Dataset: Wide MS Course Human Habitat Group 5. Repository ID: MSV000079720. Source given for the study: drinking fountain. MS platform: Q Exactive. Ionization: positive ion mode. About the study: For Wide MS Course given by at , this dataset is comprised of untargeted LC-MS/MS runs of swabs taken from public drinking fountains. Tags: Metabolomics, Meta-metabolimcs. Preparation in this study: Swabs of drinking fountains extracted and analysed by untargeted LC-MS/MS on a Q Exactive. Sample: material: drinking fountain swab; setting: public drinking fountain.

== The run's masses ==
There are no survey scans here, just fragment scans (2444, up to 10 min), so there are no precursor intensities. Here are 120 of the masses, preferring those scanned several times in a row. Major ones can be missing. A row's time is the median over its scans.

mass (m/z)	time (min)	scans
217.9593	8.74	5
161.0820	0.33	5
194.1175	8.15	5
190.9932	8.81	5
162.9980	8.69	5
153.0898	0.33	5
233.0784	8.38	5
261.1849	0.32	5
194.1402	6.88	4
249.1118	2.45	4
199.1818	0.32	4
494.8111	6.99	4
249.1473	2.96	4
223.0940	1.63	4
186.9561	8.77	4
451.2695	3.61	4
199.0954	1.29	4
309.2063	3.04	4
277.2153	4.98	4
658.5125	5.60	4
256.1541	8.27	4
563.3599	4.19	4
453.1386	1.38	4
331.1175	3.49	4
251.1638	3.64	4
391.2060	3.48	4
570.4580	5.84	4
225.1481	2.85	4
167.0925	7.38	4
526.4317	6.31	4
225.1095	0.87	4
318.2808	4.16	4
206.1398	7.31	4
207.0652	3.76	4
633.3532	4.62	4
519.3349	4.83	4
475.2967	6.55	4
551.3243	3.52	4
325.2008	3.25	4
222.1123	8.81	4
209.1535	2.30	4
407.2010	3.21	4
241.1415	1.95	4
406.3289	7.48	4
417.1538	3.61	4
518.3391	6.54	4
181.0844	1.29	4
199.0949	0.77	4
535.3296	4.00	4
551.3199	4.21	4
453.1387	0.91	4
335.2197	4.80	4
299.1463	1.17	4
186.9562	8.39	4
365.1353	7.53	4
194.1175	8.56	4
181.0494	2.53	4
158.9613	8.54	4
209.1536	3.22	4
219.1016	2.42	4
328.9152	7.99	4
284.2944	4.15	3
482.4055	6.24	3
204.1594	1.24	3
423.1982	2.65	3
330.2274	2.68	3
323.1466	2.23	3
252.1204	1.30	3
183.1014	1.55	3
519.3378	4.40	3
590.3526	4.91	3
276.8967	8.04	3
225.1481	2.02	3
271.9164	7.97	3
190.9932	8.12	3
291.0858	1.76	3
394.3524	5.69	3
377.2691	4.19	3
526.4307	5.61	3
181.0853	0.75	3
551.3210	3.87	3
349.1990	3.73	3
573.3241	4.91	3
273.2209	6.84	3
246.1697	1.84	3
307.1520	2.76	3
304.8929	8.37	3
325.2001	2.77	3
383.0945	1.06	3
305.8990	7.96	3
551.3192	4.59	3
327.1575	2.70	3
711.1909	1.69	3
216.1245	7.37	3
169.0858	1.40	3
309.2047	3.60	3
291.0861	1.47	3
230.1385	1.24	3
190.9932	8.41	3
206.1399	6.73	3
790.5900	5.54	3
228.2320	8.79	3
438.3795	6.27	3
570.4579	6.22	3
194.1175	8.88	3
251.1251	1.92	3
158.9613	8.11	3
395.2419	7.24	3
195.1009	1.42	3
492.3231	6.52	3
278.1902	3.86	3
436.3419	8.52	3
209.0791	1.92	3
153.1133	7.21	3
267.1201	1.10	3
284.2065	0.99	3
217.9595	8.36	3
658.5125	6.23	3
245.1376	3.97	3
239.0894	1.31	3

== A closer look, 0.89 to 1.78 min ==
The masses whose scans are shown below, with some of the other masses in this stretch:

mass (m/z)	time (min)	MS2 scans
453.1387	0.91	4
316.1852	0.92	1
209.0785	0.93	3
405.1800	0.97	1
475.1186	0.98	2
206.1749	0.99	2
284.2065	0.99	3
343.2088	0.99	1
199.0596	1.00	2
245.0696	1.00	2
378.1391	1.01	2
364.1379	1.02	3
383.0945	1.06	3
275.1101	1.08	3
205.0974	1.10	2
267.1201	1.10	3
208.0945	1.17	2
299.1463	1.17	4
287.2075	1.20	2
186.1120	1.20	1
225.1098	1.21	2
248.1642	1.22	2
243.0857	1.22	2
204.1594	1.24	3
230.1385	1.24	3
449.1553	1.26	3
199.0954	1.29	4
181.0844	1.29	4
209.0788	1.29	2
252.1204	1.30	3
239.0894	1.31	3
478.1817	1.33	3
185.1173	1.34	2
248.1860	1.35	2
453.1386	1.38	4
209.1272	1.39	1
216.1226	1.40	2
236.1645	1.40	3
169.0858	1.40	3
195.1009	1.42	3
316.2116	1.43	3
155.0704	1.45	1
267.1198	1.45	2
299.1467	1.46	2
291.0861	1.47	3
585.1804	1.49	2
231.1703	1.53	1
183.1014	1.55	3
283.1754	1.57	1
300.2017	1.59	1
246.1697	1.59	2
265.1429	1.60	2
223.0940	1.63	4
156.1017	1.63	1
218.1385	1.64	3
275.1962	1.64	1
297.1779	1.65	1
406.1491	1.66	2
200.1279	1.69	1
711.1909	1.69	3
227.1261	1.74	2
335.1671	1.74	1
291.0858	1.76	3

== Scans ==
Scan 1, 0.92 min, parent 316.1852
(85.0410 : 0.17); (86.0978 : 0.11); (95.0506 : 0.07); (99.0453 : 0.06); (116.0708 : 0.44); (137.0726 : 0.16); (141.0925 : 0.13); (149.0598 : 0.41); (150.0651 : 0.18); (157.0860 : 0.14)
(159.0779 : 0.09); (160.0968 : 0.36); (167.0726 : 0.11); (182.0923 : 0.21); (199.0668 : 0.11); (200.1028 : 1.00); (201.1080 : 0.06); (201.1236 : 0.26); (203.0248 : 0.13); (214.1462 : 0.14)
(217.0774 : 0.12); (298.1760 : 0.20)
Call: Precursor loses H2O to 298.1760. Ranked ion formulas (unconfirmed): C14H26N3O5+ 0.52. The first would be C14H25N3O5 as [M+H]+. Assuming C14H26N3O5+: assigned product ions: 298.1760 C14H24N3O4+, 201.1236 C9H17N2O3+, 200.1028 C8H14N3O3+, 182.0923 C8H12N3O2+, 160.0968 C7H14NO3+, 157.0860 C8H13O3+, 149.0598 C9H9O2+, 116.0708 C5H10NO2+. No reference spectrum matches.

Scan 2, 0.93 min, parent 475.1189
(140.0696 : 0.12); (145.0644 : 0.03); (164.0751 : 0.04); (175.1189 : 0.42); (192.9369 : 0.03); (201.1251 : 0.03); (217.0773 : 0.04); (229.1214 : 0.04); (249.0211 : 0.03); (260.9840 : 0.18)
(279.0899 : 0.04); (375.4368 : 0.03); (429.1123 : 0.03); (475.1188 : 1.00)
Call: Best ion formula, uncertain: C21H24NaO11+. This ion alone may not settle the call.

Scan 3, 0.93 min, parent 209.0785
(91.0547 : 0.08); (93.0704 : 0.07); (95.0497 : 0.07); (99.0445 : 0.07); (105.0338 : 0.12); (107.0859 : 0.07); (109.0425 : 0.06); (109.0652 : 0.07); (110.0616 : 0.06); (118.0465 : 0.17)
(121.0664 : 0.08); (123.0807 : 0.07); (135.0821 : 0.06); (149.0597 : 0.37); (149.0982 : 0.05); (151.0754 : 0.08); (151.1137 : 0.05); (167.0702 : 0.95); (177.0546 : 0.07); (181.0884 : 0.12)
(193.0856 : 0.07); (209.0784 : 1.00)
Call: Ion C9H14NaO4+, likely [M+Na]+ of C9H14O4; structure open. This ion alone may not settle the call. Confidence 0.89.
Peak formulas, by exact mass: 209.0784: C9H14NaO4+ precursor | 167.0702: C9H11O3+ | 151.0754: C9H11O2+ | 149.0597: C9H9O2+ | 109.0652: C7H9O+ | 107.0859: C8H11+ | 105.0338: C7H5O+ | 99.0445: C5H7O2+ | 95.0497: C6H7O+ | 93.0704: C7H9+ | 91.0547: C7H7+

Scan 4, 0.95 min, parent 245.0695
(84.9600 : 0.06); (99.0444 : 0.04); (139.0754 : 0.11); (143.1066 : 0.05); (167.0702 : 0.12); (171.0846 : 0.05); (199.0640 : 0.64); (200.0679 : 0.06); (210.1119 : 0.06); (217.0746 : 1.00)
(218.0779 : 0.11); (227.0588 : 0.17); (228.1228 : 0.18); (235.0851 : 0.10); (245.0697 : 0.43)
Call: Likely metal adduct ion. This scan alone may not settle the call. Confidence 0.83.

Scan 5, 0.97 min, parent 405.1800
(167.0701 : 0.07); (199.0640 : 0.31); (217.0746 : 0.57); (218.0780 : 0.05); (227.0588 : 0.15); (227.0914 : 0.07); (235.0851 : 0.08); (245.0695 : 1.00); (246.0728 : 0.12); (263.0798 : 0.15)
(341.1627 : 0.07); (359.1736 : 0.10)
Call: Ranked ion formulas (unconfirmed): C16H29N4O6S+ 0.19. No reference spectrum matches.

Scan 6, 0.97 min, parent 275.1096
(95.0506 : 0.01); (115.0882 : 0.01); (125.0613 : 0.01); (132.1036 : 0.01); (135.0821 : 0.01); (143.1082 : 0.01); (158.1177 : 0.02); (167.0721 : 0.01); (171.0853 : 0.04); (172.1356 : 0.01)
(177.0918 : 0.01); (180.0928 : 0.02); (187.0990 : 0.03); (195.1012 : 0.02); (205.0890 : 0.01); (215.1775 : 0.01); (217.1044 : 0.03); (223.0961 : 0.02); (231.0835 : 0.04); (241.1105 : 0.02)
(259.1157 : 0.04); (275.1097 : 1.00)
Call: Best ion formula, uncertain: C10H20NaO7+. This scan alone may not settle the call.

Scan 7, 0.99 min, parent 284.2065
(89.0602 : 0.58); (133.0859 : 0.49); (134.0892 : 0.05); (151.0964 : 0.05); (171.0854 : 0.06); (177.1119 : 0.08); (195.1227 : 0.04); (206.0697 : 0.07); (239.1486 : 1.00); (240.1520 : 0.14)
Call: Tentatively 3,6,9,12,15-Pentaoxaheptadecan-1-ol, CCOCCOCCOCCOCCOCCO (C12H26O6, [M+NH4]+). Confidence 0.54. Likely class: Organooxygen compounds.
Peak formulas, by exact mass: 239.1486: C10H23O6+ loss of C2H7N | 195.1227: C8H19O5+ loss of C4H11NO | 151.0964: C6H15O4+ | 133.0859: C6H13O3+ | 89.0602: C4H9O2+
Structure candidates for C12H26O6 [M+NH4]+, most likely first: 3,6,9,12,15-Pentaoxaheptadecan-1-ol, CCOCCOCCOCCOCCOCCO, p=0.54 | none of these, p=0.46

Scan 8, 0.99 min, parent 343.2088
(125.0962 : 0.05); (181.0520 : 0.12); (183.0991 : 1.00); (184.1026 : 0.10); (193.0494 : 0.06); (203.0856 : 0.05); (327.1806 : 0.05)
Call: Best ion formula, uncertain: C16H32NaO6+. Confidence 0.85.
Peak formulas, by exact mass: 183.0991: C8H16NaO3+

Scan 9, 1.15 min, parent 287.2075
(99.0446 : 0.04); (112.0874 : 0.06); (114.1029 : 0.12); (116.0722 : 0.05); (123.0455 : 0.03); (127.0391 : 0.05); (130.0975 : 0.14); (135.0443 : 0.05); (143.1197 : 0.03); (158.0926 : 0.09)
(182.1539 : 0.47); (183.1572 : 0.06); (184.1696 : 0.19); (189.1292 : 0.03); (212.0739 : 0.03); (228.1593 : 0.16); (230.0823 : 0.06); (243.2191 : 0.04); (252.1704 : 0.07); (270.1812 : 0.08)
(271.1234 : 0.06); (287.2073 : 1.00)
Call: Best ion formula, uncertain: C13H27N4O3+. Confidence 0.57.
Peak formulas, by exact mass: 287.2073: C13H27N4O3+ precursor | 270.1812: C13H24N3O3+ loss of NH3 | 252.1704: C13H22N3O2+ loss of H2O + NH3 | 243.2191: C12H27N4O+ loss of CO2 | 228.1593: C12H22NO3+ loss of CH5N3 | 184.1696: C11H22NO+ | 182.1539: C11H20NO+ | 158.0926: C6H12N3O2+ | 135.0443: C8H7O2+ | 130.0975: C5H12N3O+ | 127.0391: C6H7O3+ | 114.1029: C5H12N3+ | 112.0874: C5H10N3+ | 99.0446: C5H7O2+

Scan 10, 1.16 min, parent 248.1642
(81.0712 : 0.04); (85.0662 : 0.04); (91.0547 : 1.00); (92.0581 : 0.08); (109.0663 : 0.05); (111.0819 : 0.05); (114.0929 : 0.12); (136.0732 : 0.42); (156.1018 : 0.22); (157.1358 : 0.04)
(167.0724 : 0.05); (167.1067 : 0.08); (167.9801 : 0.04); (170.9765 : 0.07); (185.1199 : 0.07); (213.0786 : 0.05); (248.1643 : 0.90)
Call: Low-mass fragments fit 156.1018 C8H14NO2+, 91.0547 C7H7+. No confident formula. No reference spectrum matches.

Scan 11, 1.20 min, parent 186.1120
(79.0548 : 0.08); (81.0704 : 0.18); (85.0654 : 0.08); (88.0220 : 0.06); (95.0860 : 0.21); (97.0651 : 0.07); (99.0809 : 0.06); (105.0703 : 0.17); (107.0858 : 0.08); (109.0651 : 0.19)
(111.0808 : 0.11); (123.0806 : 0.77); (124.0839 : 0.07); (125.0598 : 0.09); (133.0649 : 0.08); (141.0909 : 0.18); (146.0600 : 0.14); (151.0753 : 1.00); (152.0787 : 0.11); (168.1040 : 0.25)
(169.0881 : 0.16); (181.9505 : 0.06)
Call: Ion formula C9H16NO3+; adduct and structure open. Confidence 1.00.
Peak formulas, by exact mass: 151.0753: C9H11O2+ loss of H2O + NH3 | 141.0909: C8H13O2+ loss of CH3NO | 133.0649: C9H9O+ loss of 2 H2O + NH3 | 125.0598: C7H9O2+ loss of C2H7NO | 111.0808: C7H11O+ loss of C2H5NO2 | 109.0651: C7H9O+ loss of C2H7NO2 | 107.0858: C8H11+ loss of CH5NO3 | 105.0703: C8H9+ | 99.0809: C6H11O+ loss of C3H5NO2 | 97.0651: C6H9O+ loss of C3H7NO2 | 95.0860: C7H11+ loss of C2H5NO3 | 85.0654: C5H9O+ | 81.0704: C6H9+ | 79.0548: C6H7+

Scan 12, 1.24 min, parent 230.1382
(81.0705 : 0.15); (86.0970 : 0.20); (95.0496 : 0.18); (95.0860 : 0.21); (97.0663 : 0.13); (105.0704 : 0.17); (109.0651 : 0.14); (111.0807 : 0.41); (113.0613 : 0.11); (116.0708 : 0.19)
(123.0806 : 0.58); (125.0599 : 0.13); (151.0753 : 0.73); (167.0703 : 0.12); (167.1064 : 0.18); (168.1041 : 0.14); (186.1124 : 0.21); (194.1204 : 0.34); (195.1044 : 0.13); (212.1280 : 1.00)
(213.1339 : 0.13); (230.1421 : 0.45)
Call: Ion formula C11H20NO4+; adduct and structure open. Confidence 0.92.
Peak formulas, by exact mass: 212.1280: C11H18NO3+ loss of H2O | 186.1124: C9H16NO3+ loss of C2H4O | 167.1064: C10H15O2+ loss of CH5NO2 | 167.0703: C9H11O3+ | 151.0753: C9H11O2+ | 125.0599: C7H9O2+ | 111.0807: C7H11O+ | 109.0651: C7H9O+ | 105.0704: C8H9+ | 95.0860: C7H11+ | 95.0496: C6H7O+ | 81.0705: C6H9+

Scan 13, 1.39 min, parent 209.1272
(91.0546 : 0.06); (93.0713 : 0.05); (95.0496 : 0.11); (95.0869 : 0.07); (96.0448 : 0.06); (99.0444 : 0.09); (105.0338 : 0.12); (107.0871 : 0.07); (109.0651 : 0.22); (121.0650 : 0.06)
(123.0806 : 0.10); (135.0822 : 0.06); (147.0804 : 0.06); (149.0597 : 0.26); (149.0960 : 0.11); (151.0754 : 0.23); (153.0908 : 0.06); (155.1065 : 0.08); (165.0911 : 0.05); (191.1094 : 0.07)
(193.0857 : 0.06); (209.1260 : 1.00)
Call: Low-mass fragments fit 155.1065 C9H15O2+, 121.0650 C8H9O+, 109.0651 C7H9O+, 99.0444 C5H7O2+, 96.0448 C5H6NO+, 95.0496 C6H7O+, 91.0546 C7H7+. No confident formula. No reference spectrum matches.

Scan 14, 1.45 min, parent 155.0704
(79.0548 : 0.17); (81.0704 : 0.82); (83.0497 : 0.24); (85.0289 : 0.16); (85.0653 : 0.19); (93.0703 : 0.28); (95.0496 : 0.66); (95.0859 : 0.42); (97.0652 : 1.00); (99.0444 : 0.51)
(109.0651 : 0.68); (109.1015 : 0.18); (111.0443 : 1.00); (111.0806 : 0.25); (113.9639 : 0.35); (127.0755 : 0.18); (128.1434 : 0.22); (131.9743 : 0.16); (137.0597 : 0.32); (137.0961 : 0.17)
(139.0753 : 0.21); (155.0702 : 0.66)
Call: Ion formula C8H11O3+; adduct and structure open. Confidence 1.00.
Peak formulas, by exact mass: 155.0702: C8H11O3+ precursor | 137.0597: C8H9O2+ loss of H2O | 127.0755: C7H11O2+ loss of CO | 111.0806: C7H11O+ loss of CO2 | 111.0443: C6H7O2+ loss of C2H4O | 109.0651: C7H9O+ loss of CH2O2 | 99.0444: C5H7O2+ loss of C3H4O | 97.0652: C6H9O+ loss of C2H2O2 | 95.0496: C6H7O+ loss of C2H4O2 | 93.0703: C7H9+ loss of CH2O3 | 85.0653: C5H9O+ loss of C3H2O2 | 85.0289: C4H5O2+ loss of C4H6O | 83.0497: C5H7O+ loss of C3H4O2 | 81.0704: C6H9+ loss of C2H2O3 | 79.0548: C6H7+ loss of C2H4O3

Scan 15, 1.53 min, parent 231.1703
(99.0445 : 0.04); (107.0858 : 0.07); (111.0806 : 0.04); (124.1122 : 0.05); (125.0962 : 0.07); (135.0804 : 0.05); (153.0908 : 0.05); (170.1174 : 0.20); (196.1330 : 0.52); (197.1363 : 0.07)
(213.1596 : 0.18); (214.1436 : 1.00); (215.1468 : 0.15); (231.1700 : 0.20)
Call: Ion C11H23N2O3+, likely [M+H]+ of C11H22N2O3; structure open. Confidence 0.93.
Peak formulas, by exact mass: 231.1700: C11H23N2O3+ precursor | 214.1436: C11H20NO3+ loss of NH3 | 213.1596: C11H21N2O2+ loss of H2O | 196.1330: C11H18NO2+ loss of H2O + NH3 | 170.1174: C9H16NO2+ loss of C2H7NO | 153.0908: C9H13O2+ | 124.1122: C8H14N+ | 111.0806: C7H11O+ | 107.0858: C8H11+ | 99.0445: C5H7O2+
Structure candidates for C11H22N2O3 [M+H]+, most likely first: N'-(2-hydroxyethyl)nonanediamide, NC(=O)CCCCCCCC(=O)NCCO, p=0.52 | none of these, p=0.48

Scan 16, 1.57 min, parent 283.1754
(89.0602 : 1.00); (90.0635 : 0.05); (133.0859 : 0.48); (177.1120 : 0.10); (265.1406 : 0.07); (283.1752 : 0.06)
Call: Formula C12H26O7, ion [M+H]+. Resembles Hexaethylene glycol (C(COCCOCCOCCOCCO)OCCO) but not peak for peak; possibly an isomer.
Peak formulas, by exact mass: 283.1752: C12H27O7+ precursor | 177.1120: C8H17O4+ | 133.0859: C6H13O3+ | 89.0602: C4H9O2+

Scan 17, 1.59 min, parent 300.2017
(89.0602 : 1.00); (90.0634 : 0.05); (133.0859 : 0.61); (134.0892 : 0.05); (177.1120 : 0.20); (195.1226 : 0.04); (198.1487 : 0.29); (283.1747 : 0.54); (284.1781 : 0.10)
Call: Appears at about the same time as scan 16, and the two masses fit one molecule, C12H26O7, as [M+H]+ there and [M+NH4]+ here. So this ion is probably C12H30NO7+.
Peak formulas, by exact mass: 283.1747: C12H27O7+ loss of NH3 | 198.1487: C11H20NO2+ | 195.1226: C8H19O5+ | 133.0859: C6H13O3+ | 89.0602: C4H9O2+

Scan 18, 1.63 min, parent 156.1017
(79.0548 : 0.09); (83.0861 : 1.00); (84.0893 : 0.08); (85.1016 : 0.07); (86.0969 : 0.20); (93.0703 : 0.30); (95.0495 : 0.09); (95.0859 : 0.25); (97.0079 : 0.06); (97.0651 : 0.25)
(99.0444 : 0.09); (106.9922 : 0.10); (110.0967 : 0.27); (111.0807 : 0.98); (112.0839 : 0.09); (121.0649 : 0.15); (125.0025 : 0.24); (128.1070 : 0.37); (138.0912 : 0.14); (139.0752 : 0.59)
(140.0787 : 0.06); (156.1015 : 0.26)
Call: Ion formula C8H14NO2+; adduct and structure open. Confidence 1.00.
Peak formulas, by exact mass: 156.1015: C8H14NO2+ precursor | 139.0752: C8H11O2+ loss of NH3 | 138.0912: C8H12NO+ loss of H2O | 128.1070: C7H14NO+ loss of CO | 121.0649: C8H9O+ loss of H2O + NH3 | 111.0807: C7H11O+ loss of CH3NO | 110.0967: C7H12N+ loss of CH2O2 | 99.0444: C5H7O2+ loss of C3H7N | 97.0651: C6H9O+ loss of C2H5NO | 95.0859: C7H11+ loss of CH3NO2 | 95.0495: C6H7O+ loss of C2H7NO | 93.0703: C7H9+ loss of CH5NO2 | 86.0969: C5H12N+ loss of C3H2O2 | 85.1016: C6H13+ loss of C2HNO2 | 83.0861: C6H11+ loss of C2H3NO2 | 79.0548: C6H7+ loss of C2H7NO2

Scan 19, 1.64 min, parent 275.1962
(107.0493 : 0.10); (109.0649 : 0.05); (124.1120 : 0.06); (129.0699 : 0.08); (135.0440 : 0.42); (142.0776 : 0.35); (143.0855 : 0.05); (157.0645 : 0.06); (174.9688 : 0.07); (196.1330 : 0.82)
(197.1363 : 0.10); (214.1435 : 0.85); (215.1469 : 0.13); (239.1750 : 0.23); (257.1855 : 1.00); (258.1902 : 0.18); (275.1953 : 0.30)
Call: [M+H]+ of C13H26N2O4, probably Adelmidrol, O=C(CCCCCCCC(=O)NCCO)NCCO. Confidence 0.78.
Peak formulas, by exact mass: 275.1953: C13H27N2O4+ precursor | 257.1855: C13H25N2O3+ loss of H2O | 239.1750: C13H23N2O2+ loss of 2 H2O | 214.1435: C11H20NO3+ loss of C2H7NO | 196.1330: C11H18NO2+ | 143.0855: C11H11+ | 142.0776: C11H10+• | 135.0440: C8H7O2+ | 129.0699: C10H9+ | 124.1120: C8H14N+ | 109.0649: C7H9O+ | 107.0493: C7H7O+
Structure candidates for C13H26N2O4 [M+H]+, most likely first: Adelmidrol, O=C(CCCCCCCC(=O)NCCO)NCCO, p=0.78 | bis(2-aminoethyl) nonanedioate, NCCOC(=O)CCCCCCCC(=O)OCCN, p=0.12 | none of these, p=0.10

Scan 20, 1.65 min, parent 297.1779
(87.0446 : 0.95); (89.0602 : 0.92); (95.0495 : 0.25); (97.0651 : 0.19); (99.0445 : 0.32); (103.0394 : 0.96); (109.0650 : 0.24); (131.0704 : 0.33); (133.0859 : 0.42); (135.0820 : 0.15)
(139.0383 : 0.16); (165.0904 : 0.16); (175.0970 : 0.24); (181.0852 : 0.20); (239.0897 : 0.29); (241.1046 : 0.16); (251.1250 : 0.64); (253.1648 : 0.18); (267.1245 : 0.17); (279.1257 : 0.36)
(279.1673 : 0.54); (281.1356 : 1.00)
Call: Appears at about the same time as scan 19, and together they fit one molecule, C13H26N2O4, as [M+H]+ there and [M+Na]+ here. Without that clue: Precursor loses H2O to 279.1673. Low-mass fragments fit 133.0859 C6H13O3+, 131.0704 C6H11O3+, 103.0394 C4H7O3+, 99.0445 C5H7O2+, 97.0651 C6H9O+, 95.0495 C6H7O+, 89.0602 C4H9O2+, 87.0446 C4H7O2+. No confident formula. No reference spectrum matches.

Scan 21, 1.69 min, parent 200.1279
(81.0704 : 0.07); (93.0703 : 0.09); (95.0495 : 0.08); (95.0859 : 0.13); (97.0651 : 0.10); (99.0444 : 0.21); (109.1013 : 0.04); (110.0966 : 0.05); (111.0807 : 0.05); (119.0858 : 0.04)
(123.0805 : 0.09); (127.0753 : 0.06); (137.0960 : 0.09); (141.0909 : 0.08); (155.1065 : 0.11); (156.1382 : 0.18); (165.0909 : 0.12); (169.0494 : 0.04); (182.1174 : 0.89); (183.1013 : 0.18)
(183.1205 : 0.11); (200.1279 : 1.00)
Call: Ion formula C10H18NO3+; adduct and structure open. Confidence 1.00.
Peak formulas, by exact mass: 200.1279: C10H18NO3+ precursor | 183.1013: C10H15O3+ loss of NH3 | 182.1174: C10H16NO2+ loss of H2O | 165.0909: C10H13O2+ loss of H2O + NH3 | 156.1382: C9H18NO+ loss of CO2 | 155.1065: C9H15O2+ loss of CH3NO | 141.0909: C8H13O2+ loss of C2H5NO | 137.0960: C9H13O+ loss of CH5NO2 | 127.0753: C7H11O2+ loss of C3H7NO | 119.0858: C9H11+ | 111.0807: C7H11O+ loss of C3H7NO2 | 109.1013: C8H13+ loss of C2H5NO3 | 99.0444: C5H7O2+ | 97.0651: C6H9O+ | 95.0859: C7H11+ | 95.0495: C6H7O+ | 93.0703: C7H9+ | 81.0704: C6H9+

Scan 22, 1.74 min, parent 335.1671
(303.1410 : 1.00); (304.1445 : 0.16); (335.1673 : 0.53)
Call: Precursor loses CH4O to 303.1410. Ranked ion formulas (unconfirmed): C19H27O3S+ 0.21. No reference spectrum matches.

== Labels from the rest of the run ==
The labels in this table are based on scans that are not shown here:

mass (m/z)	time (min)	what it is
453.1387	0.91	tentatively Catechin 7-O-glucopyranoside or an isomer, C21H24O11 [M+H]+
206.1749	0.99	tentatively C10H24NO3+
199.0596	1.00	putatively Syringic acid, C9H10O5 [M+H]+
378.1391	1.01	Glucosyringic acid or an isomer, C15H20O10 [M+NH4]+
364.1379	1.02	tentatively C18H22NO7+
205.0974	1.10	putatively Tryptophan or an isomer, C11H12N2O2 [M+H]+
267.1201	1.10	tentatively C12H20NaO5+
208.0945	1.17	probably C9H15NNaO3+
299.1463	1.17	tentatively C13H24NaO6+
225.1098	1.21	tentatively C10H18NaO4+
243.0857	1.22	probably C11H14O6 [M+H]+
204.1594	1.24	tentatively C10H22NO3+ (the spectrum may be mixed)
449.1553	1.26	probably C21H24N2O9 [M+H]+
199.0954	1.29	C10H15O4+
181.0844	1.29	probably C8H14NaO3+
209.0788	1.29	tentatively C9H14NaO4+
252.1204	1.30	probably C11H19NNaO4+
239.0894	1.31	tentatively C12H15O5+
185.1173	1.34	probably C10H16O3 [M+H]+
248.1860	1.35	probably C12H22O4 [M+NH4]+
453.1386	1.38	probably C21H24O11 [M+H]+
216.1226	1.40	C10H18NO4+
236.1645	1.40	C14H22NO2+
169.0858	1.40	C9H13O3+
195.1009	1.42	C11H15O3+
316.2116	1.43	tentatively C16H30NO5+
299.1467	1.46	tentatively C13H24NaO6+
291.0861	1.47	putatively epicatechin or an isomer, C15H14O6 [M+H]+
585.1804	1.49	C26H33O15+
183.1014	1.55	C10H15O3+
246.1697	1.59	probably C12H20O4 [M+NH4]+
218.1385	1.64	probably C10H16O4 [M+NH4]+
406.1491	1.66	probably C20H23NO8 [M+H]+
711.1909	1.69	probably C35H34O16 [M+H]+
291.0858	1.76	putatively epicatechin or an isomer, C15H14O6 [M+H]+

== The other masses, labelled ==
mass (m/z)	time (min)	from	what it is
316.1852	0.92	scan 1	no label
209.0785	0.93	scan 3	probably C9H14O4 [M+Na]+
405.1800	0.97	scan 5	no label
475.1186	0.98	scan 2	tentatively C21H24NaO11+
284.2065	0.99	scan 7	tentatively 3,6,9,12,15-Pentaoxaheptadecan-1-ol, C12H26O6 [M+NH4]+, usually a lab contaminant
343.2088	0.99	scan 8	tentatively C16H32NaO6+
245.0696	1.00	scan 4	probably a metal adduct ion
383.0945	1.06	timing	probably [M+Na]+ of the molecule that gives 378.1391 (Glucosyringic acid or an isomer)
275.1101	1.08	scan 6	tentatively C10H20NaO7+
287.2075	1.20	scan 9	tentatively C13H27N4O3+
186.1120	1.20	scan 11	C9H16NO3+
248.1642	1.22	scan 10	no label
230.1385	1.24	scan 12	C11H20NO4+
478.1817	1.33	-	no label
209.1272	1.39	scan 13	no label
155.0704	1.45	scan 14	C8H11O3+
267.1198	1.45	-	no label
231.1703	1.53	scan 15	probably C11H22N2O3 [M+H]+
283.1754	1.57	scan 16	tentatively Hexaethylene glycol or an isomer, C12H26O7 [M+H]+, usually a lab contaminant
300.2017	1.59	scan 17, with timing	probably [M+NH4]+ of the molecule that gives 283.1754 (tentatively Hexaethylene glycol or an isomer), usually a lab contaminant
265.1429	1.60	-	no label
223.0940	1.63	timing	probably [M+Na]+ of the molecule that gives 218.1385 (C10H16O4)
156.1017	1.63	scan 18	C8H14NO2+
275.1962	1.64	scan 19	likely Adelmidrol, C13H26N2O4 [M+H]+, usually a lab contaminant
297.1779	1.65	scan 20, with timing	probably [M+Na]+ of the molecule that gives 275.1962 (likely Adelmidrol), usually a lab contaminant
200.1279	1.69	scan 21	C10H18NO3+
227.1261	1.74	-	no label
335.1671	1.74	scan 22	no label

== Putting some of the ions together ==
- At 1.01 min, 2 masses probably come from one molecule, Glucosyringic acid or an isomer (C15H20O10): 378.1391 [M+NH4]+ and 383.0945 [M+Na]+.
- At 1.57 min, 2 masses probably come from one molecule, tentatively Hexaethylene glycol or an isomer (C12H26O7), usually a lab contaminant: 283.1754 [M+H]+ and 300.2017 [M+NH4]+.
- At 1.64 min, 2 masses probably come from one molecule, C10H16O4: 218.1385 [M+NH4]+ and 223.0940 [M+Na]+.
- At 1.64 min, 2 masses probably come from one molecule, likely Adelmidrol (C13H26N2O4), usually a lab contaminant: 275.1962 [M+H]+ and 297.1779 [M+Na]+.